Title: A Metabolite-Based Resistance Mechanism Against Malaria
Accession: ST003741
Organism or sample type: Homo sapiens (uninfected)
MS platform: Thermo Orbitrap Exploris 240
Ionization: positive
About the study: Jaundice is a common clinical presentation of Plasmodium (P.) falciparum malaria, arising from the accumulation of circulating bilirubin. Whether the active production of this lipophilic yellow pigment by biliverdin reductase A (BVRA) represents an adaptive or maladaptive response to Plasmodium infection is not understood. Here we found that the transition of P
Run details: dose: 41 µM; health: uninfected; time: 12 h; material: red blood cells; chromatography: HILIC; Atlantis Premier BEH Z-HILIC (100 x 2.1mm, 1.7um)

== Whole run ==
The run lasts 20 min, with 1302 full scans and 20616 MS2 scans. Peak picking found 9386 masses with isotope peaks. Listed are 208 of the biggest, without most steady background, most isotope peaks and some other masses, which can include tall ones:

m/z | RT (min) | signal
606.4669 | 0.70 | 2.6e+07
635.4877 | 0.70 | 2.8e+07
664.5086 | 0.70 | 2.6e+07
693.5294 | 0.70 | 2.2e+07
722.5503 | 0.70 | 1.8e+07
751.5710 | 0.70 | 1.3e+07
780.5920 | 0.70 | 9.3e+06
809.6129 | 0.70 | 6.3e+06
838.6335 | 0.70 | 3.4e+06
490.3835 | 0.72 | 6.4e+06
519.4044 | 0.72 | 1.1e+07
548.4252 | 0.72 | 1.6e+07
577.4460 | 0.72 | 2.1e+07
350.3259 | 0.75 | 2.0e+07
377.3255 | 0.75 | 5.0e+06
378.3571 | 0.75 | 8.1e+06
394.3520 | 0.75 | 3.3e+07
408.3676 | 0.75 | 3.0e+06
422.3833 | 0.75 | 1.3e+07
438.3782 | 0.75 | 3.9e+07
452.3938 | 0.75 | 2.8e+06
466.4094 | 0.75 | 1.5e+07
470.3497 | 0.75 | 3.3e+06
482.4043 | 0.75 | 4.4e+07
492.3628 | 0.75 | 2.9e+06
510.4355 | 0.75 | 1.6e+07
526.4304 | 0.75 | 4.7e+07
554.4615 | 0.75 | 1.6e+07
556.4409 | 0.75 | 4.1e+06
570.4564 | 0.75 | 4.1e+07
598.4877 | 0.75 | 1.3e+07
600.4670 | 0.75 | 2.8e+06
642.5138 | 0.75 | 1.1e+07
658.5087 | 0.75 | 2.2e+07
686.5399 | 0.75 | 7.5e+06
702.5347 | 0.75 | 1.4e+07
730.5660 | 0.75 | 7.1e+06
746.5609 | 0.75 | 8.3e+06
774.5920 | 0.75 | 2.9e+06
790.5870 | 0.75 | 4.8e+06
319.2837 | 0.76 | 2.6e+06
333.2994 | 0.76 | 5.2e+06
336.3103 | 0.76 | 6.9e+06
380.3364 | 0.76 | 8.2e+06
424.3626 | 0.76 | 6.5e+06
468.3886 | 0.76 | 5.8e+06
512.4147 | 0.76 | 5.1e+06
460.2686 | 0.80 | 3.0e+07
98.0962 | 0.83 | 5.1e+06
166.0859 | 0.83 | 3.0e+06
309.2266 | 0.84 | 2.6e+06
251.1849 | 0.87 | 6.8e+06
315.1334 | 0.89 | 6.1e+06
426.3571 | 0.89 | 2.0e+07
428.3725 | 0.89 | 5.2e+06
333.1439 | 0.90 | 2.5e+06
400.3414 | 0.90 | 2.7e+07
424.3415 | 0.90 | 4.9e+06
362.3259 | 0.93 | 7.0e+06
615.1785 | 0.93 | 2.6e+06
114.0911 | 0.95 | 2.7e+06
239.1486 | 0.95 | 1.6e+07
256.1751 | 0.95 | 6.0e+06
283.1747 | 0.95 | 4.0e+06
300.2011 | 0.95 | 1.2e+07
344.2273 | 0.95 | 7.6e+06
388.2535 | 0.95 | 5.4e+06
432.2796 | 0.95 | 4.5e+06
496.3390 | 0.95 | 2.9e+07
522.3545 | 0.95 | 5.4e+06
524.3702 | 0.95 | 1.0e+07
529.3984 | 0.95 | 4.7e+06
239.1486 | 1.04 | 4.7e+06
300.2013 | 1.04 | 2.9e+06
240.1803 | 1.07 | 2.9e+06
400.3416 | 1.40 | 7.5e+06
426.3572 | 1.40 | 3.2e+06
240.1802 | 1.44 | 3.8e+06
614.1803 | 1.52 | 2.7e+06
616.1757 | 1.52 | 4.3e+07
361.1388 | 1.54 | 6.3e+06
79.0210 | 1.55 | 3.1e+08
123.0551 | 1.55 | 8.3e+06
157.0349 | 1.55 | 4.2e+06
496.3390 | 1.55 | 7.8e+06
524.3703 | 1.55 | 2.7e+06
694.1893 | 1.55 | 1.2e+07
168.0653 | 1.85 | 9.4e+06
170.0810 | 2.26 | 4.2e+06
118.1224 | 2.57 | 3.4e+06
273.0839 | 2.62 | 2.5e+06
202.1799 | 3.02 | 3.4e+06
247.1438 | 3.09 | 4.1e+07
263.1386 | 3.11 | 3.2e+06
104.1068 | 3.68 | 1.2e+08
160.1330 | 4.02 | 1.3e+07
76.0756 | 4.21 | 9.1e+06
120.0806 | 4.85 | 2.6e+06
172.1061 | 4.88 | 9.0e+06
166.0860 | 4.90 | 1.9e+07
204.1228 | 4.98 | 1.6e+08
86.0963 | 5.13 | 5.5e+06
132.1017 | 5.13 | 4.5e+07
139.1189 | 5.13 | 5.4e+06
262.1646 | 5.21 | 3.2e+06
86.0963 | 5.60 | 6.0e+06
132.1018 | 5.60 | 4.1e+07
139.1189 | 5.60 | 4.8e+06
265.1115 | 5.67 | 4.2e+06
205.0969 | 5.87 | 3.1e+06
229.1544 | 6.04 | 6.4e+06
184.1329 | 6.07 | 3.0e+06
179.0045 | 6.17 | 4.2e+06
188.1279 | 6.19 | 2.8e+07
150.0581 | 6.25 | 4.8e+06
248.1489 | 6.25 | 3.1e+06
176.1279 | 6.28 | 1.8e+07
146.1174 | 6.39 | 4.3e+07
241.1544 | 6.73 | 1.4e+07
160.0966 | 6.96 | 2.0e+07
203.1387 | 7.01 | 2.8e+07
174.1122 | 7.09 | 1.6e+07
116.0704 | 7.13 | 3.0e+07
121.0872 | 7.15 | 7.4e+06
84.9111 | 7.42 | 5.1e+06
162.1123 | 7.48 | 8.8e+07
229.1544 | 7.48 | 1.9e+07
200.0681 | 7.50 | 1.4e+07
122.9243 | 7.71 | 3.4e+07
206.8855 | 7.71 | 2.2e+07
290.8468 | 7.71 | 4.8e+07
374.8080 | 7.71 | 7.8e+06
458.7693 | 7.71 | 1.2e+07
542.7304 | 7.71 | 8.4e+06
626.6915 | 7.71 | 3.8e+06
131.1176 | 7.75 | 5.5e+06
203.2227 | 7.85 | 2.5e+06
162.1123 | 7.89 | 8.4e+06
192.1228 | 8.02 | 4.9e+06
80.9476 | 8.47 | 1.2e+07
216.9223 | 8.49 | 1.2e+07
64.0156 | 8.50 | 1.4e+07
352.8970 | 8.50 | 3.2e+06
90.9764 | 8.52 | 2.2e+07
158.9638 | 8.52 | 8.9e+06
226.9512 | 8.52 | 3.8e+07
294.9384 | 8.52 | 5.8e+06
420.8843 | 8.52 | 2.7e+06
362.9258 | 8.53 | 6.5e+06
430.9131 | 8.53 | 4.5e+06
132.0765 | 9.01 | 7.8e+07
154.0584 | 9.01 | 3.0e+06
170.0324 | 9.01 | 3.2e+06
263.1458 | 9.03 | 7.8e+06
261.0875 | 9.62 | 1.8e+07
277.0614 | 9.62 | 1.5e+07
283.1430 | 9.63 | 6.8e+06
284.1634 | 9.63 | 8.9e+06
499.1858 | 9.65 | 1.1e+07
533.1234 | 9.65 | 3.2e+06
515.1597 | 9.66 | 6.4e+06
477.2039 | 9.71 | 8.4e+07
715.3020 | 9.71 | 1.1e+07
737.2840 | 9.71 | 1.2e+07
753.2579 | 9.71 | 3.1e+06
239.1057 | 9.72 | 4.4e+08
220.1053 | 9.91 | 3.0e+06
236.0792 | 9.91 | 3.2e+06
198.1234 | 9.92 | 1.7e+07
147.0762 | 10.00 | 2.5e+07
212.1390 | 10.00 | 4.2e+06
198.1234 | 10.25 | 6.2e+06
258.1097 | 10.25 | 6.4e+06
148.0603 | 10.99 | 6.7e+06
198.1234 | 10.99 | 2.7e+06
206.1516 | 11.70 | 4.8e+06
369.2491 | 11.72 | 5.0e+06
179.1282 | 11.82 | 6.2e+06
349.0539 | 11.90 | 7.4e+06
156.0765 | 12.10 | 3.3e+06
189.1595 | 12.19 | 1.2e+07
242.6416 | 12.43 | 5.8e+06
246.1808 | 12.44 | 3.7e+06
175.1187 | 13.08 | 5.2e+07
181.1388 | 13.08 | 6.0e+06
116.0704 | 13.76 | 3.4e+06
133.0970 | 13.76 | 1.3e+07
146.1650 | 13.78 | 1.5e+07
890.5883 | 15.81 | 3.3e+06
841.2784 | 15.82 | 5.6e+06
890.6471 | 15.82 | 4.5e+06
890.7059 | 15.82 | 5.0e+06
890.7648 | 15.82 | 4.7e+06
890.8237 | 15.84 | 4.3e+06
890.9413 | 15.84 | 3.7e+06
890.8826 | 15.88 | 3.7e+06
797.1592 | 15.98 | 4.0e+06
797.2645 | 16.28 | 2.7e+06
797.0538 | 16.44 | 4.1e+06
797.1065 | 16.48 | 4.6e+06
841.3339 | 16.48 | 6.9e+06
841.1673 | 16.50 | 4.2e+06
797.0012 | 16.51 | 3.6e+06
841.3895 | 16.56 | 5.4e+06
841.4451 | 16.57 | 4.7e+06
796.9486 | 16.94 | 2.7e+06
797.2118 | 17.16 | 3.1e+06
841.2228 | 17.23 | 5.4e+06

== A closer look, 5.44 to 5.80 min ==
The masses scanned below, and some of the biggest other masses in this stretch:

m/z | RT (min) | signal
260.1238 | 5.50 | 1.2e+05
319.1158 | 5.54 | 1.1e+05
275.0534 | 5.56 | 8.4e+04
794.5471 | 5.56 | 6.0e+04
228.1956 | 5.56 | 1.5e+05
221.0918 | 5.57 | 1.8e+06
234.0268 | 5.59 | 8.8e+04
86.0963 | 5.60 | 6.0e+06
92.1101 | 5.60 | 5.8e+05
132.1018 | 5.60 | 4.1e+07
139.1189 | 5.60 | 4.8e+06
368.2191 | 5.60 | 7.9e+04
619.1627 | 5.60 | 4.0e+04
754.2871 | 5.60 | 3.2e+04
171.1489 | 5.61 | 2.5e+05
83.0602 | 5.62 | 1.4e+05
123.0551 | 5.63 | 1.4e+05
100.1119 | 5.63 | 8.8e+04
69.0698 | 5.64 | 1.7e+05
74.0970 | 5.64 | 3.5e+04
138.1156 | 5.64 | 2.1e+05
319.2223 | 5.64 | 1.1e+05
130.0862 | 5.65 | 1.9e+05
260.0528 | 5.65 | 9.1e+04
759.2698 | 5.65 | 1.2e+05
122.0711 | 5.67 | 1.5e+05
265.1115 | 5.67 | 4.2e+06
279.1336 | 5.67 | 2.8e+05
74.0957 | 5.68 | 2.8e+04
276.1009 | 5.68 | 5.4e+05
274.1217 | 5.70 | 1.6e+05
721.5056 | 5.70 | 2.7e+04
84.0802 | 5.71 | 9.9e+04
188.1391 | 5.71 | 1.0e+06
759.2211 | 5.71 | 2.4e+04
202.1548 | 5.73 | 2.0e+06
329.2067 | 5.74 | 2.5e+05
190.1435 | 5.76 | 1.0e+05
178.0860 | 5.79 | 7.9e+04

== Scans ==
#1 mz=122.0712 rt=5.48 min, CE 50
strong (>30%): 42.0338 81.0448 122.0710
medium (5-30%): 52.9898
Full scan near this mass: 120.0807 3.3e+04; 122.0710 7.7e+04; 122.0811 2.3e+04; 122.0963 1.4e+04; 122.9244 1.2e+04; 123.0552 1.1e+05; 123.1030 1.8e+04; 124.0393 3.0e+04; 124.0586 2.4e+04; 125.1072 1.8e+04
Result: Composition C6H8N3+; not identified further.
Peaks: 122.0710 C6H8N3+ precursor | 81.0448 C4H5N2+ | 42.0338 C2H4N+

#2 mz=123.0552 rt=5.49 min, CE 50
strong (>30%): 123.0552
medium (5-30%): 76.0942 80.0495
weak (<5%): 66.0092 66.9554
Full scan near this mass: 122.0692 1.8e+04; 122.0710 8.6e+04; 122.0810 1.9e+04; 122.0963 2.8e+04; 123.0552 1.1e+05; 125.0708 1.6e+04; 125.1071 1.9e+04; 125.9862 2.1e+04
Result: Ion C6H7N2O+, likely [M+H]+ of C6H6N2O; structure open.
Chance of each structure for C6H6N2O [M+H]+: 0.48 Nicotinamide, NC(=O)c1cccnc1 | 0.13 4H-pyrrolo[1,2-e][1,2,5]oxadiazine, C1=NOc2cccn2C1 | 0.13 Isonicotinamide, NC(=O)c1ccncc1 | 0.26 none of these
Peaks: 123.0552 C6H7N2O+ precursor | 80.0495 C5H6N+ | 66.0092 C4H2O+•

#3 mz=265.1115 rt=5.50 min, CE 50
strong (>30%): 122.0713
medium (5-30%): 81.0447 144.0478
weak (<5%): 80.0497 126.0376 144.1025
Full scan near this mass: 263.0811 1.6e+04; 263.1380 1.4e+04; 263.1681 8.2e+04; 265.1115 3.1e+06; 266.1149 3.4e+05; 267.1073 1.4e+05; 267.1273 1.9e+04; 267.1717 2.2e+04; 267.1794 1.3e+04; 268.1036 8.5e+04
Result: Composition C12H17N4OS+; not identified further.
Peaks: 144.0478 C6H10NOS+ | 122.0713 C6H8N3+ | 81.0447 C4H5N2+

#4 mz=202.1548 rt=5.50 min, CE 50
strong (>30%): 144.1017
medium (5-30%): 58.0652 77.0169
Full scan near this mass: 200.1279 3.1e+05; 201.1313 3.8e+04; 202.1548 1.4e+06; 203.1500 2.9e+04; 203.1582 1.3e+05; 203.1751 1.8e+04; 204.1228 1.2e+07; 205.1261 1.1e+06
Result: Composition C9H20N3O2+; not identified further.
Peaks: 144.1017 C7H14NO2+ | 58.0652 C3H8N+

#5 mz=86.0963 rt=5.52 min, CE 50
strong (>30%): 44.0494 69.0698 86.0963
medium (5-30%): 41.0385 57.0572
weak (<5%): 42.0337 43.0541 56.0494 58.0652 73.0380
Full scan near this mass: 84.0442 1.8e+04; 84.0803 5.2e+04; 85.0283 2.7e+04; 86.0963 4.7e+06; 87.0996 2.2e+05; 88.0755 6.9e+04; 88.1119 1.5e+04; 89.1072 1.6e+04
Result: Composition C5H12N+; not identified further. May be an in-source fragment.
Peaks: 86.0963 C5H12N+ precursor | 69.0698 C5H9+ | 58.0652 C3H8N+ | 44.0494 C2H6N+ | 41.0385 C3H5+

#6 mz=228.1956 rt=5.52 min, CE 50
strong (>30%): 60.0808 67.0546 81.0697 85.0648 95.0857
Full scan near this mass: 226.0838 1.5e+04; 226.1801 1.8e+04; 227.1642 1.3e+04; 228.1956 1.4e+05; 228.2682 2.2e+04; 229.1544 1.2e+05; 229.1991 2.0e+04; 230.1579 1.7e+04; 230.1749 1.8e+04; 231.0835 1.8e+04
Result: Ion C13H26NO2+, likely [M+H]+ of C13H25NO2; structure open.
Peaks: 95.0857 C7H11+ | 85.0648 C5H9O+ | 81.0697 C6H9+ | 67.0546 C5H7+ | 60.0808 C3H10N+

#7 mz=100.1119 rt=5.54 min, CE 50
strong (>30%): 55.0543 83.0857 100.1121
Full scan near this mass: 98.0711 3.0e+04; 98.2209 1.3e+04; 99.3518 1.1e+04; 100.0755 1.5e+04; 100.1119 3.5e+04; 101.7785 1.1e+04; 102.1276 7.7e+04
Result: Composition C6H14N+; not identified further.
Peaks: 100.1121 C6H14N+ precursor | 83.0857 C6H11+ | 55.0543 C4H7+

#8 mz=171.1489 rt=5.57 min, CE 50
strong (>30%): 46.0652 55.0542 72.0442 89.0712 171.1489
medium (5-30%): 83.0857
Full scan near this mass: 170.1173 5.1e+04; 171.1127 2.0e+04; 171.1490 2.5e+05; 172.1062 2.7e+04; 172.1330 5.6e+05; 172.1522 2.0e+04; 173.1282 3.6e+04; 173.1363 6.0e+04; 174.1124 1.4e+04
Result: [M+H]+ of C9H18N2O: 3-Cyclohexyl-1,1-dimethylurea, CN(C)C(=O)NC1CCCCC1. Class: Organic carbonic acids and derivatives.
Chance of each structure for C9H18N2O [M+H]+: 0.92 3-Cyclohexyl-1,1-dimethylurea, CN(C)C(=O)NC1CCCCC1 | 0.08 none of these
Peaks: 171.1489 C9H19N2O+ precursor | 89.0712 C3H9N2O+ | 83.0857 C6H11+ | 72.0442 C3H6NO+ | 55.0542 C4H7+ | 46.0652 C2H8N+

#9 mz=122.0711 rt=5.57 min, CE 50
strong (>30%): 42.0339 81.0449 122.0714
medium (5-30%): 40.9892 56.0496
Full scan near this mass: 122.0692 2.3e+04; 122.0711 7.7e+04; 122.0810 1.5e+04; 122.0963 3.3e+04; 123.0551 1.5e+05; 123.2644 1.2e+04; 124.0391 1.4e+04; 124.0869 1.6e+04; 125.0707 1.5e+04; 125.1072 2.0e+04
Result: Elutes with scan 3, whose fragments include this mass, so it may be a piece broken off in the ion source. Without that clue: Composition C6H8N3+; not identified further.
Peaks: 122.0714 C6H8N3+ precursor | 81.0449 C4H5N2+ | 56.0496 C3H6N+ | 42.0339 C2H4N+

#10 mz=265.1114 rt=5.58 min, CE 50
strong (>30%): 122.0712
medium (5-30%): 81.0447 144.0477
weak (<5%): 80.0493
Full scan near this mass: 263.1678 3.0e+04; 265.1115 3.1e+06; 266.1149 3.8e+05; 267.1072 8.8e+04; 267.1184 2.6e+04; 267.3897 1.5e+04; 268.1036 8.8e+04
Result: Composition C12H17N4OS+; not identified further.
Peaks: 144.0477 C6H10NOS+ | 122.0712 C6H8N3+ | 81.0447 C4H5N2+

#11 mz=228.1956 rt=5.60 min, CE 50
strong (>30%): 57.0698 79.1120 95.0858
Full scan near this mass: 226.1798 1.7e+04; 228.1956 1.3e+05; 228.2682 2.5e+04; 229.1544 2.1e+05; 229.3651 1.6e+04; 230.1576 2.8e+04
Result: Composition C13H26NO2+; not identified further.
Chance of each structure for C13H22O2 [M+NH4]+: 0.31 Bornyl propanoate, CCC(=O)OC1CC2CCC1(C)C2(C)C | 0.69 none of these
Peaks: 95.0858 C7H11+ | 57.0698 C4H9+

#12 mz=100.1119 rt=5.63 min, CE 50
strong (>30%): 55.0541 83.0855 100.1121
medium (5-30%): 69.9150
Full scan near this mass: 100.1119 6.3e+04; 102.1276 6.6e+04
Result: Composition C6H14N+; not identified further.
Peaks: 100.1121 C6H14N+ precursor | 83.0855 C6H11+ | 55.0541 C4H7+

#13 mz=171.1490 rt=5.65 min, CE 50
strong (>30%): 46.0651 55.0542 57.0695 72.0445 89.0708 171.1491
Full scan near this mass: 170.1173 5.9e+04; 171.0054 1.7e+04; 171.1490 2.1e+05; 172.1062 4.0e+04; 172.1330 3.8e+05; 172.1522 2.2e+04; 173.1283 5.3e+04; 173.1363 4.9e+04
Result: [M+H]+ of C9H18N2O: 3-Cyclohexyl-1,1-dimethylurea, CN(C)C(=O)NC1CCCCC1. Class: Organic carbonic acids and derivatives.
Chance of each structure for C9H18N2O [M+H]+: 0.91 3-Cyclohexyl-1,1-dimethylurea, CN(C)C(=O)NC1CCCCC1 | 0.09 none of these
Peaks: 171.1491 C9H19N2O+ precursor | 89.0708 C3H9N2O+ | 72.0445 C3H6NO+ | 57.0695 C4H9+ | 55.0542 C4H7+ | 46.0651 C2H8N+

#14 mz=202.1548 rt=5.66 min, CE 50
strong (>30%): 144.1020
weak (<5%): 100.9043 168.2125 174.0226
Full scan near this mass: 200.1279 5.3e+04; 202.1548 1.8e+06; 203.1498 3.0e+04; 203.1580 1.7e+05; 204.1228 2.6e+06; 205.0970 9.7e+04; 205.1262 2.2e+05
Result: Composition C9H20N3O2+; not identified further.
Peaks: 144.1020 C7H14NO2+

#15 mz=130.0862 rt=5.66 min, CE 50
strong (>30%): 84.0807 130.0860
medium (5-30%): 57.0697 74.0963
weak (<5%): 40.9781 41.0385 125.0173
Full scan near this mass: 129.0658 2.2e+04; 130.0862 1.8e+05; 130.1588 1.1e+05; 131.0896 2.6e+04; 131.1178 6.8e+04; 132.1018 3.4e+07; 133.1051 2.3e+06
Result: Ion C6H12NO2+, likely [M+H]+ of C6H11NO2; structure open. Class: Carboxylic acids and derivatives.
Peaks: 130.0860 C6H12NO2+ precursor | 84.0807 C5H10N+ | 74.0963 C4H12N+ | 57.0697 C4H9+ | 41.0385 C3H5+

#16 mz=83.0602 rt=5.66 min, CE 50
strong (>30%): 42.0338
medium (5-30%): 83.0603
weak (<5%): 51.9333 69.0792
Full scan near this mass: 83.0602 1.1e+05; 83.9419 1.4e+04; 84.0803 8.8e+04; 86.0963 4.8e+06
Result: Composition C4H7N2+; not identified further.
Peaks: 83.0603 C4H7N2+ precursor | 42.0338 C2H4N+

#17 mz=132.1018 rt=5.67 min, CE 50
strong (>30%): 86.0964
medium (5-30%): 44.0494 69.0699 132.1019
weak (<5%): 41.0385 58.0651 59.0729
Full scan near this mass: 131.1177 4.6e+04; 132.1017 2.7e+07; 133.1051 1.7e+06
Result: Composition C6H14NO2+; not identified further. Class: Carboxylic acids and derivatives.
Peaks: 132.1019 C6H14NO2+ precursor | 86.0964 C5H12N+ | 69.0699 C5H9+ | 44.0494 C2H6N+

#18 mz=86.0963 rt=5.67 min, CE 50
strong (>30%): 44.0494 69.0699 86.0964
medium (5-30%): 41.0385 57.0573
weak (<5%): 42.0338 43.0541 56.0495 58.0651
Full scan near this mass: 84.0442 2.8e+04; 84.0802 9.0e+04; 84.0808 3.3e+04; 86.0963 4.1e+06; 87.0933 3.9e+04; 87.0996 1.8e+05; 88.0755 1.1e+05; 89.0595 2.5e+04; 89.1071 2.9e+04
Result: Comes out with scan 17, which has this ion among its fragments, so it may be a piece broken off in the ion source. From this scan alone: Composition C5H12N+; not identified further. May be an in-source fragment.
Peaks: 86.0964 C5H12N+ precursor | 69.0699 C5H9+ | 58.0651 C3H8N+ | 44.0494 C2H6N+ | 41.0385 C3H5+

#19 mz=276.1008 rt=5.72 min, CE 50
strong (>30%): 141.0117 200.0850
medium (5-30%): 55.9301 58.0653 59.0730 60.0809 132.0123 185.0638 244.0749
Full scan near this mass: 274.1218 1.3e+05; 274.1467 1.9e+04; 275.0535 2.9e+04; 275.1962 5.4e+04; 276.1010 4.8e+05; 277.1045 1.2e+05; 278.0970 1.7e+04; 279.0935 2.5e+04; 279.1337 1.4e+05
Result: Level 4: C10H17N3O4S | [M+H]+.
Peaks: 244.0749 C9H14N3O3S+ | 200.0850 C8H14N3OS+ | 185.0638 C9H13O2S+ | 141.0117 C5H5N2OS+ | 60.0809 C3H10N+ | 58.0653 C3H8N+

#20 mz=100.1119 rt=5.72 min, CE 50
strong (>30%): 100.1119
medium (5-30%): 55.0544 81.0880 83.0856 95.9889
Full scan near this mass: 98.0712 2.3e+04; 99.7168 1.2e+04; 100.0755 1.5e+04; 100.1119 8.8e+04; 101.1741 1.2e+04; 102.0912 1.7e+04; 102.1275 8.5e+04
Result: Composition C6H14N+; not identified further. Class: Organonitrogen compounds.
Peaks: 100.1119 C6H14N+ precursor | 83.0856 C6H11+ | 55.0544 C4H7+

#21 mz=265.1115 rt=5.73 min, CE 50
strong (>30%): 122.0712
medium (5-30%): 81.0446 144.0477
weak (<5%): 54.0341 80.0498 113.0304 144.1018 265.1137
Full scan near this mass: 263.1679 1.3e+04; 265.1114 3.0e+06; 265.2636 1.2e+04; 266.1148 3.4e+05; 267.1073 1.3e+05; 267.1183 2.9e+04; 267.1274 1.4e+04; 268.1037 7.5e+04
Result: [M]+ of Thiamine (C12H17N4OS); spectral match. Cc1ncc(C[n+]2csc(CCO)c2C)c(=N)[nH]1.
Peaks: 265.1137 C12H17N4OS+ precursor | 144.0477 C6H10NOS+ | 122.0712 C6H8N3+ | 81.0446 C4H5N2+ | 80.0498 C5H6N+ | 54.0341 C3H4N+

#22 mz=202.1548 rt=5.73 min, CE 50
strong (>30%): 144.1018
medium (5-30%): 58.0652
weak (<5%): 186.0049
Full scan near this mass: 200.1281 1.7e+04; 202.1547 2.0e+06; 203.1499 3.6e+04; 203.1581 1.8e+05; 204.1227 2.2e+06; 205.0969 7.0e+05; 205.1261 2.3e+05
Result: Composition C9H20N3O2+; not identified further.
Peaks: 144.1018 C7H14NO2+ | 58.0652 C3H8N+

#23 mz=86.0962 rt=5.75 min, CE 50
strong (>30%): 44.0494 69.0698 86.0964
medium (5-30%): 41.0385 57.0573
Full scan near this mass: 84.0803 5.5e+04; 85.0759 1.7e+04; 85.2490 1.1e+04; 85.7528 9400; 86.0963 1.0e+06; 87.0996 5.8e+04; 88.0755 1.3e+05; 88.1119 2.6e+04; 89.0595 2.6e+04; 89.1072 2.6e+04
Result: Comes out with scan 17, which has this ion among its fragments, so it may be a piece broken off in the ion source. Without that clue: Composition C5H12N+; not identified further. May be an in-source fragment.
Peaks: 86.0964 C5H12N+ precursor | 69.0698 C5H9+ | 44.0494 C2H6N+ | 41.0385 C3H5+

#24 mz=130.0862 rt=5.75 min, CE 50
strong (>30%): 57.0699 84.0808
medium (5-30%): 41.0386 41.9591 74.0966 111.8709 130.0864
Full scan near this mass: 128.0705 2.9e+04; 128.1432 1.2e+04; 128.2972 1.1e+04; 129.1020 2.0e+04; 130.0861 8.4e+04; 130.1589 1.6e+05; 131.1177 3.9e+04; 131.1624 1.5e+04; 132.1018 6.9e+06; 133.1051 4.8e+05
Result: Ion C6H12NO2+, likely [M+H]+ of C6H11NO2; structure open.
Chance of each structure for C6H11NO2 [M+H]+: 0.21 Pipecolic acid, O=C(O)C1CCCCN1 | 0.03 2-imino-4-methylpentanoic acid, CC(C)CC(=N)C(=O)O | 0.76 none of these
Peaks: 130.0864 C6H12NO2+ precursor | 84.0808 C5H10N+ | 74.0966 C4H12N+ | 57.0699 C4H9+ | 41.0386 C3H5+

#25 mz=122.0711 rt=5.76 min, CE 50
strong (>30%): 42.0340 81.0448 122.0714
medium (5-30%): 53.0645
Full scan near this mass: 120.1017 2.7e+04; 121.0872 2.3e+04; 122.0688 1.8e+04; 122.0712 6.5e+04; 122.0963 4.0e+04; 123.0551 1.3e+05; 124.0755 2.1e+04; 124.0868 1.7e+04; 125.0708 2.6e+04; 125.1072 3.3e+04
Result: Elutes with scan 21, whose fragments include this mass, so it may be a piece formed before the scan. Without that clue: Composition C6H8N3+; not identified further.
Peaks: 122.0714 C6H8N3+ precursor | 81.0448 C4H5N2+ | 42.0340 C2H4N+

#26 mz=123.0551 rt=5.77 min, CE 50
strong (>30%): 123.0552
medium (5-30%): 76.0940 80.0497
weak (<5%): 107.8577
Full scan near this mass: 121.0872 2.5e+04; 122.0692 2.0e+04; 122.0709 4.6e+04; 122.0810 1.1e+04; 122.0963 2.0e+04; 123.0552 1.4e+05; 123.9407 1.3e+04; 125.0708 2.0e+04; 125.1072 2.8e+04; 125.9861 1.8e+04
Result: Ion C6H7N2O+, likely [M+H]+ of C6H6N2O; structure open.
Chance of each structure for C6H6N2O [M+H]+: 0.43 Nicotinamide, NC(=O)c1cccnc1 | 0.10 Isonicotinamide, NC(=O)c1ccncc1 | 0.06 4H-pyrrolo[1,2-e][1,2,5]oxadiazine, C1=NOc2cccn2C1 | 0.41 none of these
Peaks: 123.0552 C6H7N2O+ precursor | 80.0497 C5H6N+

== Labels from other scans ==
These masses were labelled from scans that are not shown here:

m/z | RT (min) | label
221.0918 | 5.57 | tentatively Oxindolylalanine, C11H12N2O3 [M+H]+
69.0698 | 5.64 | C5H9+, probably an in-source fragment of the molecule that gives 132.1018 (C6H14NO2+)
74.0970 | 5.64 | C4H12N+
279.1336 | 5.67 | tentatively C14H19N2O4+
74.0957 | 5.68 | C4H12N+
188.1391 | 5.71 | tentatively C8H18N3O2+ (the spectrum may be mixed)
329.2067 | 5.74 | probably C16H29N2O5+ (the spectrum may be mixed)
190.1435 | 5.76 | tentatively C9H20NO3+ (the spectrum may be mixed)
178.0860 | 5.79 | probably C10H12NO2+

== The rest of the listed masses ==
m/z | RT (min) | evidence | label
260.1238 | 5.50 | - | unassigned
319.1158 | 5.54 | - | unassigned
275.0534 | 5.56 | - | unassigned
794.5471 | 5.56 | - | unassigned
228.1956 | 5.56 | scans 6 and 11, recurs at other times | probably C13H25NO2 [M+H]+ (perhaps background, or a peak's tail)
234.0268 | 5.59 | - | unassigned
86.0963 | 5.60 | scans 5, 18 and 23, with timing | C5H12N+, probably an in-source fragment of the molecule that gives 132.1018 (C6H14NO2+)
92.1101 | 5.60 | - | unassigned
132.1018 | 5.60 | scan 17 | C6H14NO2+
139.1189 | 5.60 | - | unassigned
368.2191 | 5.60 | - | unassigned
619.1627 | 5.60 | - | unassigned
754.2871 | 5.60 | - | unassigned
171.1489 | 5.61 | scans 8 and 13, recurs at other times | 3-Cyclohexyl-1,1-dimethylurea, C9H18N2O [M+H]+ (perhaps background, or a peak's tail)
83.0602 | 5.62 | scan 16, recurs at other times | C4H7N2+ (perhaps background, or a peak's tail)
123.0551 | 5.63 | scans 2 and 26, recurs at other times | probably C6H6N2O [M+H]+ (perhaps background, or a peak's tail)
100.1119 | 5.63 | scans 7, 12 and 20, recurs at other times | C6H14N+ (perhaps background, or a peak's tail)
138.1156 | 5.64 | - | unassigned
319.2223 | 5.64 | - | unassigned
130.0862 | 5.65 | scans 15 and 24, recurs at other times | probably C6H11NO2 [M+H]+ (perhaps background, or a peak's tail)
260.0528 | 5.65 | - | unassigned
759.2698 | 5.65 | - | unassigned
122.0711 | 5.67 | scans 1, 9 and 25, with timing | C6H8N3+, probably an in-source fragment of the molecule that gives 265.1115 (putatively Thiamine)
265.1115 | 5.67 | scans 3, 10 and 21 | putatively Thiamine, C12H17N4OS [M]+
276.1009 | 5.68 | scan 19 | probably C10H17N3O4S [M+H]+
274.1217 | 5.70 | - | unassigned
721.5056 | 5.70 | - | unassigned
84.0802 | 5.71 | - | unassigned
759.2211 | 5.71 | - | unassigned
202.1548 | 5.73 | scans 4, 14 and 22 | C9H20N3O2+

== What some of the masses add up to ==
- At 5.67 min, 2 masses probably come from one molecule, putatively Thiamine (C12H17N4OS): 265.1115 [M]+ and 122.0711 fragment.